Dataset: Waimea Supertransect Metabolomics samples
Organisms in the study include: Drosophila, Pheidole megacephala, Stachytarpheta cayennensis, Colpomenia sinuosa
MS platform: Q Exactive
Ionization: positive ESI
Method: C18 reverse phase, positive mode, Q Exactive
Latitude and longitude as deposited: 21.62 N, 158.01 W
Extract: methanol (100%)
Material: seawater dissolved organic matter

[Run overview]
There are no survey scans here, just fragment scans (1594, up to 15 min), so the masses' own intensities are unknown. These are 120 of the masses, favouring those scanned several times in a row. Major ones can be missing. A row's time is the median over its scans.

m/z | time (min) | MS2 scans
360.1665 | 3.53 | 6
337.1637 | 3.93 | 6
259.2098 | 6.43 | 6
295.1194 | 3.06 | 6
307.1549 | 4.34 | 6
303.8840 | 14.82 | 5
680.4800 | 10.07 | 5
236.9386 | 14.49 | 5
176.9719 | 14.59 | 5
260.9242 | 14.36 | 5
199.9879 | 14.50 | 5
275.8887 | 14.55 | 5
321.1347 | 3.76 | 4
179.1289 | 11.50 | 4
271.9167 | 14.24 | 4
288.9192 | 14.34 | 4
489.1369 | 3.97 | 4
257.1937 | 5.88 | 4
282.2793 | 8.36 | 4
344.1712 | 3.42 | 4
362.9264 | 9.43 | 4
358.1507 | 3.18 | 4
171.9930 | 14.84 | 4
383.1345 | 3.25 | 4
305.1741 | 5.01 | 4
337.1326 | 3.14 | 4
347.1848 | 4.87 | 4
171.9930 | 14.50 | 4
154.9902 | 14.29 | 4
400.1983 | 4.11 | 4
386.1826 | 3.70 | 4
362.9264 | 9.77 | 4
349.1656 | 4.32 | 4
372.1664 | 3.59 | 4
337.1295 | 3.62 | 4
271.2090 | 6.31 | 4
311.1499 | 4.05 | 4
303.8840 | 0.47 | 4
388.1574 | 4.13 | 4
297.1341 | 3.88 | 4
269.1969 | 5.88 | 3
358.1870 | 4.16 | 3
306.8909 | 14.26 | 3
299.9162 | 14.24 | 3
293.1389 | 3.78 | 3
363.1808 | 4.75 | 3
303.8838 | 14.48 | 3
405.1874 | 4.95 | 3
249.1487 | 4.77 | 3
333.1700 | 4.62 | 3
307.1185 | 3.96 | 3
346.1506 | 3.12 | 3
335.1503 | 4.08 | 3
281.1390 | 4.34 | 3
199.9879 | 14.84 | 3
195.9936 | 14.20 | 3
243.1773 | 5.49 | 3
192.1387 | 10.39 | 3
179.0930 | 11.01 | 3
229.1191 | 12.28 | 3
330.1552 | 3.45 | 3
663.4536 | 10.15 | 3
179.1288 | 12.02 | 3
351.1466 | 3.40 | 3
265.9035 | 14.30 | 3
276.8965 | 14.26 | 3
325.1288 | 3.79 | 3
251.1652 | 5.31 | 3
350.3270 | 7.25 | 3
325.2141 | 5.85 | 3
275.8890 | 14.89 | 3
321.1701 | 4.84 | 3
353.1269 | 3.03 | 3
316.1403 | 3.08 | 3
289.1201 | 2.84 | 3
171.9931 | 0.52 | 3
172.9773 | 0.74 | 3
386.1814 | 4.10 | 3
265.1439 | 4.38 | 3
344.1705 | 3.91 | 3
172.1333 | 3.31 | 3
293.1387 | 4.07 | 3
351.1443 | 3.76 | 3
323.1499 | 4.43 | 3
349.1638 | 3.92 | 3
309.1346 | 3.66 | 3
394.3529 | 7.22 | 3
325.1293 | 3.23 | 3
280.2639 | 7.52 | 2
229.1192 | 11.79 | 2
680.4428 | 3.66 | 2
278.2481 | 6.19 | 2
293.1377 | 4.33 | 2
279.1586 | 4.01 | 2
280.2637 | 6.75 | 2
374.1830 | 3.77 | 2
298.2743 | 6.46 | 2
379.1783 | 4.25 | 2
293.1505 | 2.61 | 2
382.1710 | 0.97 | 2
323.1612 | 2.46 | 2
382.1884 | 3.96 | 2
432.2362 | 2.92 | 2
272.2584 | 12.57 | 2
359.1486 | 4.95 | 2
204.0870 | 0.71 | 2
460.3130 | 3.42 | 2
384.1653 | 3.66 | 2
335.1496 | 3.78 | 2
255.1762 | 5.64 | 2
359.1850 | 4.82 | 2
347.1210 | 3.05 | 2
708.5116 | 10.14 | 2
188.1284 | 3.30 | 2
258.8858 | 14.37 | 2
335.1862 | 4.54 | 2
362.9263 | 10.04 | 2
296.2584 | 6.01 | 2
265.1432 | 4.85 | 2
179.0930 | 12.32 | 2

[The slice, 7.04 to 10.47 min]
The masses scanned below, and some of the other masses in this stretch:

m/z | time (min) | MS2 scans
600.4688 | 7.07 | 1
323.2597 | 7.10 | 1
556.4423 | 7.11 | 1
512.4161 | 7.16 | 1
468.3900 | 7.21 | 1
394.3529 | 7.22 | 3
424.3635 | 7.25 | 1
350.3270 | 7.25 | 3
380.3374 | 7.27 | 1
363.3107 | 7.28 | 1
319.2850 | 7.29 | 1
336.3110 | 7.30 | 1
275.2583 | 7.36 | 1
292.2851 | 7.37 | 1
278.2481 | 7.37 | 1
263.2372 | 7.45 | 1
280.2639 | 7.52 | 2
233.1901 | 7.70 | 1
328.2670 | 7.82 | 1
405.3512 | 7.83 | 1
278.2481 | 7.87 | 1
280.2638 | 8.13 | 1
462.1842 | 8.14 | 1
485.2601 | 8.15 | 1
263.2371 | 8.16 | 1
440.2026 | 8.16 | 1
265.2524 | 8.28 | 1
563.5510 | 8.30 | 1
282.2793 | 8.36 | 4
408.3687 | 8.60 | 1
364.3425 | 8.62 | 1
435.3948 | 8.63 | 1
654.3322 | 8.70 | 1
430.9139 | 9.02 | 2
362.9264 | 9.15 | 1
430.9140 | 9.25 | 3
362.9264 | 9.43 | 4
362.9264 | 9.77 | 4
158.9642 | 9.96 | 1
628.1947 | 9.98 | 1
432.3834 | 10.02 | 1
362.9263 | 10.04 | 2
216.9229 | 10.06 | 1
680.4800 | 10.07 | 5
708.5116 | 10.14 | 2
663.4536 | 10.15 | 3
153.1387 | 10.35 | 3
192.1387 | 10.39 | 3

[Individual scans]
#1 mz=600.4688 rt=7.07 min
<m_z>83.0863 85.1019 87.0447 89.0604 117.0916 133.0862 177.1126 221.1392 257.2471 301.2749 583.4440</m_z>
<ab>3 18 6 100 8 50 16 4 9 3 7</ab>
[M+NH4]+ of C30H62O10; a weak lead is CCCCCCCCCCOCC(C)OCC(C)OCCOCCOCCOCCOCCOCCOCCO or something close to it. (p = 0.50). Likely class: Organooxygen compounds.
Peak formulas, by exact mass: 85.1019 C6H13+; 87.0447 C4H7O2+; 89.0604 C4H9O2+; 117.0916 C6H13O2+; 133.0862 C6H13O3+; 177.1126 C8H17O4+; 257.2471 C16H33O2+; 583.4440 C30H63O10+ (loss of NH3)

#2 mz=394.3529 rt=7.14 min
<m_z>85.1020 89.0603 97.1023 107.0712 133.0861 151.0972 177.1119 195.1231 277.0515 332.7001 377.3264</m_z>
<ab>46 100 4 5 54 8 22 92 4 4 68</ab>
Ion C21H48NO5+, likely [M+NH4]+ of C21H44O5; structure open. (p = 0.88). Likely class: Organooxygen compounds. This scan alone may not settle the call.
Peak formulas, by exact mass: 85.1020 C6H13+; 97.1023 C7H13+; 107.0712 C4H11O3+; 151.0972 C6H15O4+; 195.1231 C8H19O5+; 377.3264 C21H45O5+ (loss of NH3)
Structure candidates for C21H44O5 [M+NH4]+, most likely first: 2-[2-[2-(2-tridecoxyethoxy)ethoxy]ethoxy]ethanol, CCCCCCCCCCCCCOCCOCCOCCOCCO, p=10%; 2-[2-[2-(2-tridecan-7-yloxyethoxy)ethoxy]ethoxy]ethanol, CCCCCCC(CCCCCC)OCCOCCOCCOCCO, p=5%; CCCCCCCCCCCC(C)OCCOCCOCCOCCO (in silico), p=4%; none of these, p=81%

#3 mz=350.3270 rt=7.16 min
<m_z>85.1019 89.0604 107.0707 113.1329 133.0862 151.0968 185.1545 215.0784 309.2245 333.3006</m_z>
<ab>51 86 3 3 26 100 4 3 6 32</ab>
[M+NH4]+ of C19H40O4; a weak lead is 2-[2-(2-tridecoxyethoxy)ethoxy]ethanol, CCCCCCCCCCCCCOCCOCCOCCO or something close to it. (p = 0.57). Likely class: Organooxygen compounds.
Peak formulas, by exact mass: 85.1019 C6H13+; 151.0968 C6H15O4+; 333.3006 C19H41O4+ (loss of NH3)

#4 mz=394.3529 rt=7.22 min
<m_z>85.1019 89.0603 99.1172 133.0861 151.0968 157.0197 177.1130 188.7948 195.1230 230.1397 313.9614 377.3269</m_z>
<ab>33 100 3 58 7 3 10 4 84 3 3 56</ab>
Ion C21H48NO5+, likely [M+NH4]+ of C21H44O5; structure open. (p = 0.91). Likely class: Organooxygen compounds. This scan alone may not settle the call.
Peak formulas, by exact mass: 85.1019 C6H13+; 151.0968 C6H15O4+; 195.1230 C8H19O5+; 377.3269 C21H45O5+ (loss of NH3)
Structure candidates for C21H44O5 [M+NH4]+, most likely first: 2-[2-[2-(2-tridecoxyethoxy)ethoxy]ethoxy]ethanol, CCCCCCCCCCCCCOCCOCCOCCOCCO, p=12%; 2-[2-[2-(2-tridecan-7-yloxyethoxy)ethoxy]ethoxy]ethanol, CCCCCCC(CCCCCC)OCCOCCOCCOCCO, p=6%; CCCCCCCCCCCC(C)OCCOCCOCCOCCO (in silico), p=4%; none of these, p=78%

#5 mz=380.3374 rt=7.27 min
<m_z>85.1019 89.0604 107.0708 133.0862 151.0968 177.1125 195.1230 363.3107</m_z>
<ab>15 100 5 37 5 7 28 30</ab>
Likely 3,6,9,12-Tetraoxatetracosan-1-ol, CCCCCCCCCCCCOCCOCCOCCOCCO or a close isomer (C20H42O5, [M+NH4]+). (p = 0.83). Likely class: Organooxygen compounds.
Peak formulas, by exact mass: 85.1019 C6H13+; 107.0708 C4H11O3+; 151.0968 C6H15O4+; 195.1230 C8H19O5+; 363.3107 C20H43O5+ (loss of NH3)

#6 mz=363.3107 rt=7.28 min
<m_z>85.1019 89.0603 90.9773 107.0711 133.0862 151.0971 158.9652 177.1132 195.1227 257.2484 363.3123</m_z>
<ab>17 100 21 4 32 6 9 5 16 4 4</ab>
Comes out with scan 5, and the two masses fit one molecule, C20H42O5, as [M+NH4]+ there and [M+H]+ here. So this ion is probably C20H43O5+.
Peak formulas, by exact mass: 85.1019 C6H13+; 107.0711 C4H11O3+; 151.0971 C6H15O4+; 195.1227 C8H19O5+; 363.3123 C20H43O5+ precursor

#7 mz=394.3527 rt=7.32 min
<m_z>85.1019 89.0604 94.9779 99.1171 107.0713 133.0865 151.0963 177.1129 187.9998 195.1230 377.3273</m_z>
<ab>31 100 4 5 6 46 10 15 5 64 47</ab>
Ion C21H48NO5+, likely [M+NH4]+ of C21H44O5; structure open. (p = 0.85). Likely class: Organooxygen compounds. This scan alone may not settle the call.
Peak formulas, by exact mass: 85.1019 C6H13+; 99.1171 C7H15+; 107.0713 C4H11O3+; 151.0963 C6H15O4+; 195.1230 C8H19O5+; 377.3273 C21H45O5+ (loss of NH3)
Structure candidates for C21H44O5 [M+NH4]+, most likely first: 2-[2-[2-(2-tridecoxyethoxy)ethoxy]ethoxy]ethanol, CCCCCCCCCCCCCOCCOCCOCCOCCO, p=10%; 2-[2-[2-(2-tridecan-7-yloxyethoxy)ethoxy]ethoxy]ethanol, CCCCCCC(CCCCCC)OCCOCCOCCOCCO, p=5%; CCCCCCCCCCCC(C)OCCOCCOCCOCCO (in silico), p=4%; none of these, p=81%

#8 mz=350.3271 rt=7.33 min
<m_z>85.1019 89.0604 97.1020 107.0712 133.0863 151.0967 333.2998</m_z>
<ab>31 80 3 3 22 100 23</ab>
[M+NH4]+ of C19H40O4; a weak lead is 2-[2-(2-tridecoxyethoxy)ethoxy]ethanol, CCCCCCCCCCCCCOCCOCCOCCO or something close to it. (p = 0.57). Likely class: Organooxygen compounds.
Peak formulas, by exact mass: 85.1019 C6H13+; 151.0967 C6H15O4+; 333.2998 C19H41O4+ (loss of NH3)

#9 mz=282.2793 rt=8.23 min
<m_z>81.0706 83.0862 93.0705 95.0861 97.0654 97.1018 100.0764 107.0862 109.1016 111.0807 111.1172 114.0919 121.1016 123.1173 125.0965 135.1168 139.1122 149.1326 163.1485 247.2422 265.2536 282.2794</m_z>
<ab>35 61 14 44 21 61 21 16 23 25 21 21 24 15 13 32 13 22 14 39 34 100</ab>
Tentatively the lipid FA 18:1 amide (C18H35NO, [M+H]+). (p = 0.52).
Peak formulas, by exact mass: 81.0706 C6H9+; 83.0862 C6H11+; 93.0705 C7H9+; 95.0861 C7H11+; 97.0654 C6H9O+; 97.1018 C7H13+; 100.0764 C5H10NO+; 107.0862 C8H11+; 109.1016 C8H13+; 111.0807 C7H11O+; 111.1172 C8H15+; 114.0919 C6H12NO+; 121.1016 C9H13+; 123.1173 C9H15+; 125.0965 C8H13O+; 135.1168 C10H15+; 139.1122 C9H15O+; 149.1326 C11H17+; 247.2422 C18H31+ (loss of H2O + NH3); 265.2536 C18H33O+ (loss of NH3); 282.2794 C18H36NO+ precursor

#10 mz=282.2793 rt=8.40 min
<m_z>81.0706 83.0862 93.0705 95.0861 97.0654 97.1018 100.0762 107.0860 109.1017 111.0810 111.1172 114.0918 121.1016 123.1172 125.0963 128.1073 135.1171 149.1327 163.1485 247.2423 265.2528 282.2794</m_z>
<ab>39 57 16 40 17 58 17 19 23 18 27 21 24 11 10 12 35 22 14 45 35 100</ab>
Tentatively the lipid FA 18:1 amide (C18H35NO, [M+H]+). (p = 0.52).
Peak formulas, by exact mass: 81.0706 C6H9+; 83.0862 C6H11+; 93.0705 C7H9+; 95.0861 C7H11+; 97.0654 C6H9O+; 97.1018 C7H13+; 100.0762 C5H10NO+; 107.0860 C8H11+; 109.1017 C8H13+; 111.0810 C7H11O+; 111.1172 C8H15+; 114.0918 C6H12NO+; 121.1016 C9H13+; 123.1172 C9H15+; 125.0963 C8H13O+; 128.1073 C7H14NO+; 135.1171 C10H15+; 149.1327 C11H17+; 247.2423 C18H31+ (loss of H2O + NH3); 265.2528 C18H33O+ (loss of NH3); 282.2794 C18H36NO+ precursor

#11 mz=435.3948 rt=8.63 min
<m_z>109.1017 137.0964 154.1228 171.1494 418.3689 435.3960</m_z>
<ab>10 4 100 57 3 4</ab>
Ion formula C27H51N2O2+; adduct and structure open. (p = 1.00).
Peak formulas, by exact mass: 109.1017 C8H13+; 154.1228 C9H16NO+; 171.1494 C9H19N2O+; 435.3960 C27H51N2O2+ precursor

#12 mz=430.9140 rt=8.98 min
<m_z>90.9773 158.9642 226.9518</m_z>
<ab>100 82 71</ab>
Likely salt cluster ion. (p = 0.80)

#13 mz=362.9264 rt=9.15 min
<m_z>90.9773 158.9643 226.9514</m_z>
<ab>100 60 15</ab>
Likely salt cluster ion. (p = 0.94)

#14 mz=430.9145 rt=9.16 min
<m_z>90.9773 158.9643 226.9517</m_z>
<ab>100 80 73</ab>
Likely salt cluster ion. (p = 0.80)

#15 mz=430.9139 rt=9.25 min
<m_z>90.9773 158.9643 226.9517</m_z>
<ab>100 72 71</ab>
Likely salt cluster ion. (p = 0.80)

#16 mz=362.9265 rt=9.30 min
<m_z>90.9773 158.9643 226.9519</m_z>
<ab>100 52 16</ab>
Likely salt cluster ion. (p = 0.94)

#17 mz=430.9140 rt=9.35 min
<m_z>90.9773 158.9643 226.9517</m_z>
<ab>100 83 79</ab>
Likely salt cluster ion. (p = 0.80)

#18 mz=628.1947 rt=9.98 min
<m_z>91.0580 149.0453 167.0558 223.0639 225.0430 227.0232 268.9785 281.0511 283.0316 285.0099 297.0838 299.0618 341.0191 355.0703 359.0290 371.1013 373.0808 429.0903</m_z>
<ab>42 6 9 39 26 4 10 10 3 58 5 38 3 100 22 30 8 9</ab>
Likely siloxane background ion. (p = 0.95)

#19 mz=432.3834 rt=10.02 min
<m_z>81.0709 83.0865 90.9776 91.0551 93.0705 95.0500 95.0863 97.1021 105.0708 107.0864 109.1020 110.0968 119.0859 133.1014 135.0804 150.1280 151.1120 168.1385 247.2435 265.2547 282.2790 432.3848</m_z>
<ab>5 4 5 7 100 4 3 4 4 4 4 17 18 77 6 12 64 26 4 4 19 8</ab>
Ion formula C28H50NO2+; adduct and structure open. This scan alone may not settle the call. (p = 0.95).
Peak formulas, by exact mass: 81.0709 C6H9+; 91.0551 C7H7+; 93.0705 C7H9+; 97.1021 C7H13+; 105.0708 C8H9+; 107.0864 C8H11+; 110.0968 C7H12N+; 119.0859 C9H11+; 133.1014 C10H13+; 135.0804 C9H11O+; 150.1280 C10H16N+; 151.1120 C10H15O+; 168.1385 C10H18NO+; 282.2790 C18H36NO+; 432.3848 C28H50NO2+ precursor

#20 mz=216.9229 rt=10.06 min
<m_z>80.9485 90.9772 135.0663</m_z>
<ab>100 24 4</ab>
Likely inorganic or metal-containing ion. (p = 0.80)

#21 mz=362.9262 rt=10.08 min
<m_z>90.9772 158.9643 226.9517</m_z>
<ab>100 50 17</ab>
Likely salt cluster ion. (p = 0.94)

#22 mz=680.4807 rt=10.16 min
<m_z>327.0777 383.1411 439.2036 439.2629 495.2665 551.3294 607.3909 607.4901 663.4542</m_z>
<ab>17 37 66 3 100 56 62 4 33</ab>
Likely Tris(2,4-di-tert-butylphenyl)phosphate, CC(C)(C)c1ccc(OP(=O)(Oc2ccc(C(C)(C)C)cc2C(C)(C)C)Oc2ccc(C(C)(C)C)cc2C(C)(C)C)c(C(C)(C)C)c1 (C42H63O4P, [M+NH4]+). (p = 0.84). Likely class: Organic phosphoric acids and derivatives.
Peak formulas, by exact mass: 327.0777 C18H16O4P+; 383.1411 C22H24O4P+; 439.2036 C26H32O4P+; 495.2665 C30H40O4P+; 551.3294 C34H48O4P+; 607.3909 C38H56O4P+ (loss of C4H11N); 663.4542 C42H64O4P+ (loss of NH3)
Structure candidates for C42H63O4P [M+NH4]+, most likely first: Tris(2,4-di-tert-butylphenyl)phosphate, CC(C)(C)c1ccc(OP(=O)(Oc2ccc(C(C)(C)C)cc2C(C)(C)C)Oc2ccc(C(C)(C)C)cc2C(C)(C)C)c(C(C)(C)C)c1, p=84%; none of these, p=16%

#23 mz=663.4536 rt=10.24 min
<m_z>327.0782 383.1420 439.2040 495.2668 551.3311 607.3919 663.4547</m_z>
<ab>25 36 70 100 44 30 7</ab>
Elutes with scan 22, and the two masses fit one molecule, C42H63O4P, as [M+NH4]+ there and [M+H]+ here. Likely Tris(2,4-di-tert-butylphenyl)phosphate, CC(C)(C)c1ccc(OP(=O)(Oc2ccc(C(C)(C)C)cc2C(C)(C)C)Oc2ccc(C(C)(C)C)cc2C(C)(C)C)c(C(C)(C)C)c1 (C42H63O4P, [M+H]+). (p = 0.77). Likely class: Organic phosphoric acids and derivatives.
Peak formulas, by exact mass: 327.0782 C18H16O4P+; 383.1420 C22H24O4P+; 439.2040 C26H32O4P+; 495.2668 C30H40O4P+; 551.3311 C34H48O4P+; 607.3919 C38H56O4P+ (loss of C4H8); 663.4547 C42H64O4P+ precursor
Structure candidates for C42H63O4P [M+H]+, most likely first: Tris(2,4-di-tert-butylphenyl)phosphate, CC(C)(C)c1ccc(OP(=O)(Oc2ccc(C(C)(C)C)cc2C(C)(C)C)Oc2ccc(C(C)(C)C)cc2C(C)(C)C)c(C(C)(C)C)c1, p=77%; tris(3,5-ditert-butylphenyl) phosphate, CC(C)(C)c1cc(OP(=O)(Oc2cc(C(C)(C)C)cc(C(C)(C)C)c2)Oc2cc(C(C)(C)C)cc(C(C)(C)C)c2)cc(C(C)(C)C)c1, p=4%; none of these, p=19%

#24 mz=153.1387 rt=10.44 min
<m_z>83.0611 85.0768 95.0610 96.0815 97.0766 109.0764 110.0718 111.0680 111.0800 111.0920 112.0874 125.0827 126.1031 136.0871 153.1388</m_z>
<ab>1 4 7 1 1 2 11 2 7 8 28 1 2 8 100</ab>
Ion formula C9H17N2+; adduct and structure open. This scan alone may not settle the call.

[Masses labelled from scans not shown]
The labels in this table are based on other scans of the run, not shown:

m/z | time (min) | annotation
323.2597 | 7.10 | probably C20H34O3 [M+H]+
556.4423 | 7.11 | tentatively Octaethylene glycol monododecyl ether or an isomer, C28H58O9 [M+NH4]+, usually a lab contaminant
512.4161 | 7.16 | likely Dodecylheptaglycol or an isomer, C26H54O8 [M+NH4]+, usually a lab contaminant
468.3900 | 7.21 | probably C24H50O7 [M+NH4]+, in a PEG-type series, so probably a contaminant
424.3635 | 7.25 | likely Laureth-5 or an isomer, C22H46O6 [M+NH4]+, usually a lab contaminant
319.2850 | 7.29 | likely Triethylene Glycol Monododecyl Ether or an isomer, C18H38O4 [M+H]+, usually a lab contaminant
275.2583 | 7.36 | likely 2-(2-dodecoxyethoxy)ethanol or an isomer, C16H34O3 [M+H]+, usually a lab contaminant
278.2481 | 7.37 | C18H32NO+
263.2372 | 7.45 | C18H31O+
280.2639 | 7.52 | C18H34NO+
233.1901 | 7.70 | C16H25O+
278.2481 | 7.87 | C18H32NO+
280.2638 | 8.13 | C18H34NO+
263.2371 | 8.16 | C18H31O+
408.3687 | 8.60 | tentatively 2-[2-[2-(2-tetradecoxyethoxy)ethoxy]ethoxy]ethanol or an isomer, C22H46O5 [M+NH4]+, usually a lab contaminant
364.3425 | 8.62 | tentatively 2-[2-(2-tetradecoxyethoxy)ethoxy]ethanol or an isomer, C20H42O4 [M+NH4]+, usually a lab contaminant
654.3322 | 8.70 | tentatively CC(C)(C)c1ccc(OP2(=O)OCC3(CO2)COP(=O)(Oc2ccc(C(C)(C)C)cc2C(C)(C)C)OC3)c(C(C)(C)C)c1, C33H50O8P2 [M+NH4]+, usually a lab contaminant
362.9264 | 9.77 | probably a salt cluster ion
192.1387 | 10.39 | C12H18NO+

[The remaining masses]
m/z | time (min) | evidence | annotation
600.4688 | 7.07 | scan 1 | tentatively CCCCCCCCCCOCC(C)OCC(C)OCCOCCOCCOCCOCCOCCOCCO or an isomer, C30H62O10 [M+NH4]+, usually a lab contaminant
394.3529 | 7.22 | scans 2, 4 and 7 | probably C21H44O5 [M+NH4]+
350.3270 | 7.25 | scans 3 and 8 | tentatively 2-[2-(2-tridecoxyethoxy)ethoxy]ethanol or an isomer, C19H40O4 [M+NH4]+, usually a lab contaminant
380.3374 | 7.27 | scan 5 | likely 3,6,9,12-Tetraoxatetracosan-1-ol or an isomer, C20H42O5 [M+NH4]+, usually a lab contaminant
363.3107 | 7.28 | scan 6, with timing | probably [M+H]+ of the molecule that gives 380.3374 (likely 3,6,9,12-Tetraoxatetracosan-1-ol or an isomer), usually a lab contaminant
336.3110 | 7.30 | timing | probably [M+NH4]+ of the molecule that gives 319.2850 (likely Triethylene Glycol Monododecyl Ether or an isomer), usually a lab contaminant
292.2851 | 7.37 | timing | probably [M+NH4]+ of the molecule that gives 275.2583 (likely 2-(2-dodecoxyethoxy)ethanol or an isomer), usually a lab contaminant
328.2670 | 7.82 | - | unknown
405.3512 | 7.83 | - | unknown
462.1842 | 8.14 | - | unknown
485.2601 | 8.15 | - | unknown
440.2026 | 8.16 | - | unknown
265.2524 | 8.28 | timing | probably [M+H-NH3]+ of the molecule that gives 282.2793 (tentatively FA 18:1 amide), usually a lab contaminant
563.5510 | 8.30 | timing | probably [2M+H]+ of the molecule that gives 282.2793 (tentatively FA 18:1 amide), usually a lab contaminant
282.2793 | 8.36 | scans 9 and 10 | tentatively FA 18:1 amide, C18H35NO [M+H]+, usually a lab contaminant
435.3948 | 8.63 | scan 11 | C27H51N2O2+
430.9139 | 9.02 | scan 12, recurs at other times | probably a salt cluster ion (perhaps background, or a peak's tail)
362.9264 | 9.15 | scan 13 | probably a salt cluster ion
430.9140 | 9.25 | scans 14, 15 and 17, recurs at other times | probably a salt cluster ion (perhaps background, or a peak's tail)
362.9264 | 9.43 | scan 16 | probably a salt cluster ion
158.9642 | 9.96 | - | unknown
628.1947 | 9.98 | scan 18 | probably a siloxane background ion
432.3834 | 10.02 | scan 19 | probably C28H50NO2+
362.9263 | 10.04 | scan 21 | probably a salt cluster ion
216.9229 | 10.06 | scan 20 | probably an inorganic or metal-containing ion
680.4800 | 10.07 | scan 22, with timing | probably [M+NH4]+ of the molecule that gives 663.4536 (likely Tris(2,4-di-tert-butylphenyl)phosphate), usually a lab contaminant
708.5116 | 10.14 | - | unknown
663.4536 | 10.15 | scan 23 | likely Tris(2,4-di-tert-butylphenyl)phosphate, C42H63O4P [M+H]+, usually a lab contaminant
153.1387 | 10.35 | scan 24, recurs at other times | probably C9H17N2+ (perhaps background, or a peak's tail)

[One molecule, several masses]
- At 7.27 min, 2 masses probably come from one molecule, likely 3,6,9,12-Tetraoxatetracosan-1-ol or an isomer (C20H42O5), usually a lab contaminant: 380.3374 [M+NH4]+ and 363.3107 [M+H]+.
- At 7.29 min, 2 masses probably come from one molecule, likely Triethylene Glycol Monododecyl Ether or an isomer (C18H38O4), usually a lab contaminant: 319.2850 [M+H]+ and 336.3110 [M+NH4]+.
- At 7.36 min, 2 masses probably come from one molecule, likely 2-(2-dodecoxyethoxy)ethanol or an isomer (C16H34O3), usually a lab contaminant: 275.2583 [M+H]+ and 292.2851 [M+NH4]+.
- At 8.36 min, 3 masses probably come from one molecule, tentatively FA 18:1 amide (C18H35NO), usually a lab contaminant: 282.2793 [M+H]+, 563.5510 [2M+H]+ and 265.2524 [M+H-NH3]+.
- At 10.15 min, 2 masses probably come from one molecule, likely Tris(2,4-di-tert-butylphenyl)phosphate (C42H63O4P), usually a lab contaminant: 663.4536 [M+H]+ and 680.4800 [M+NH4]+.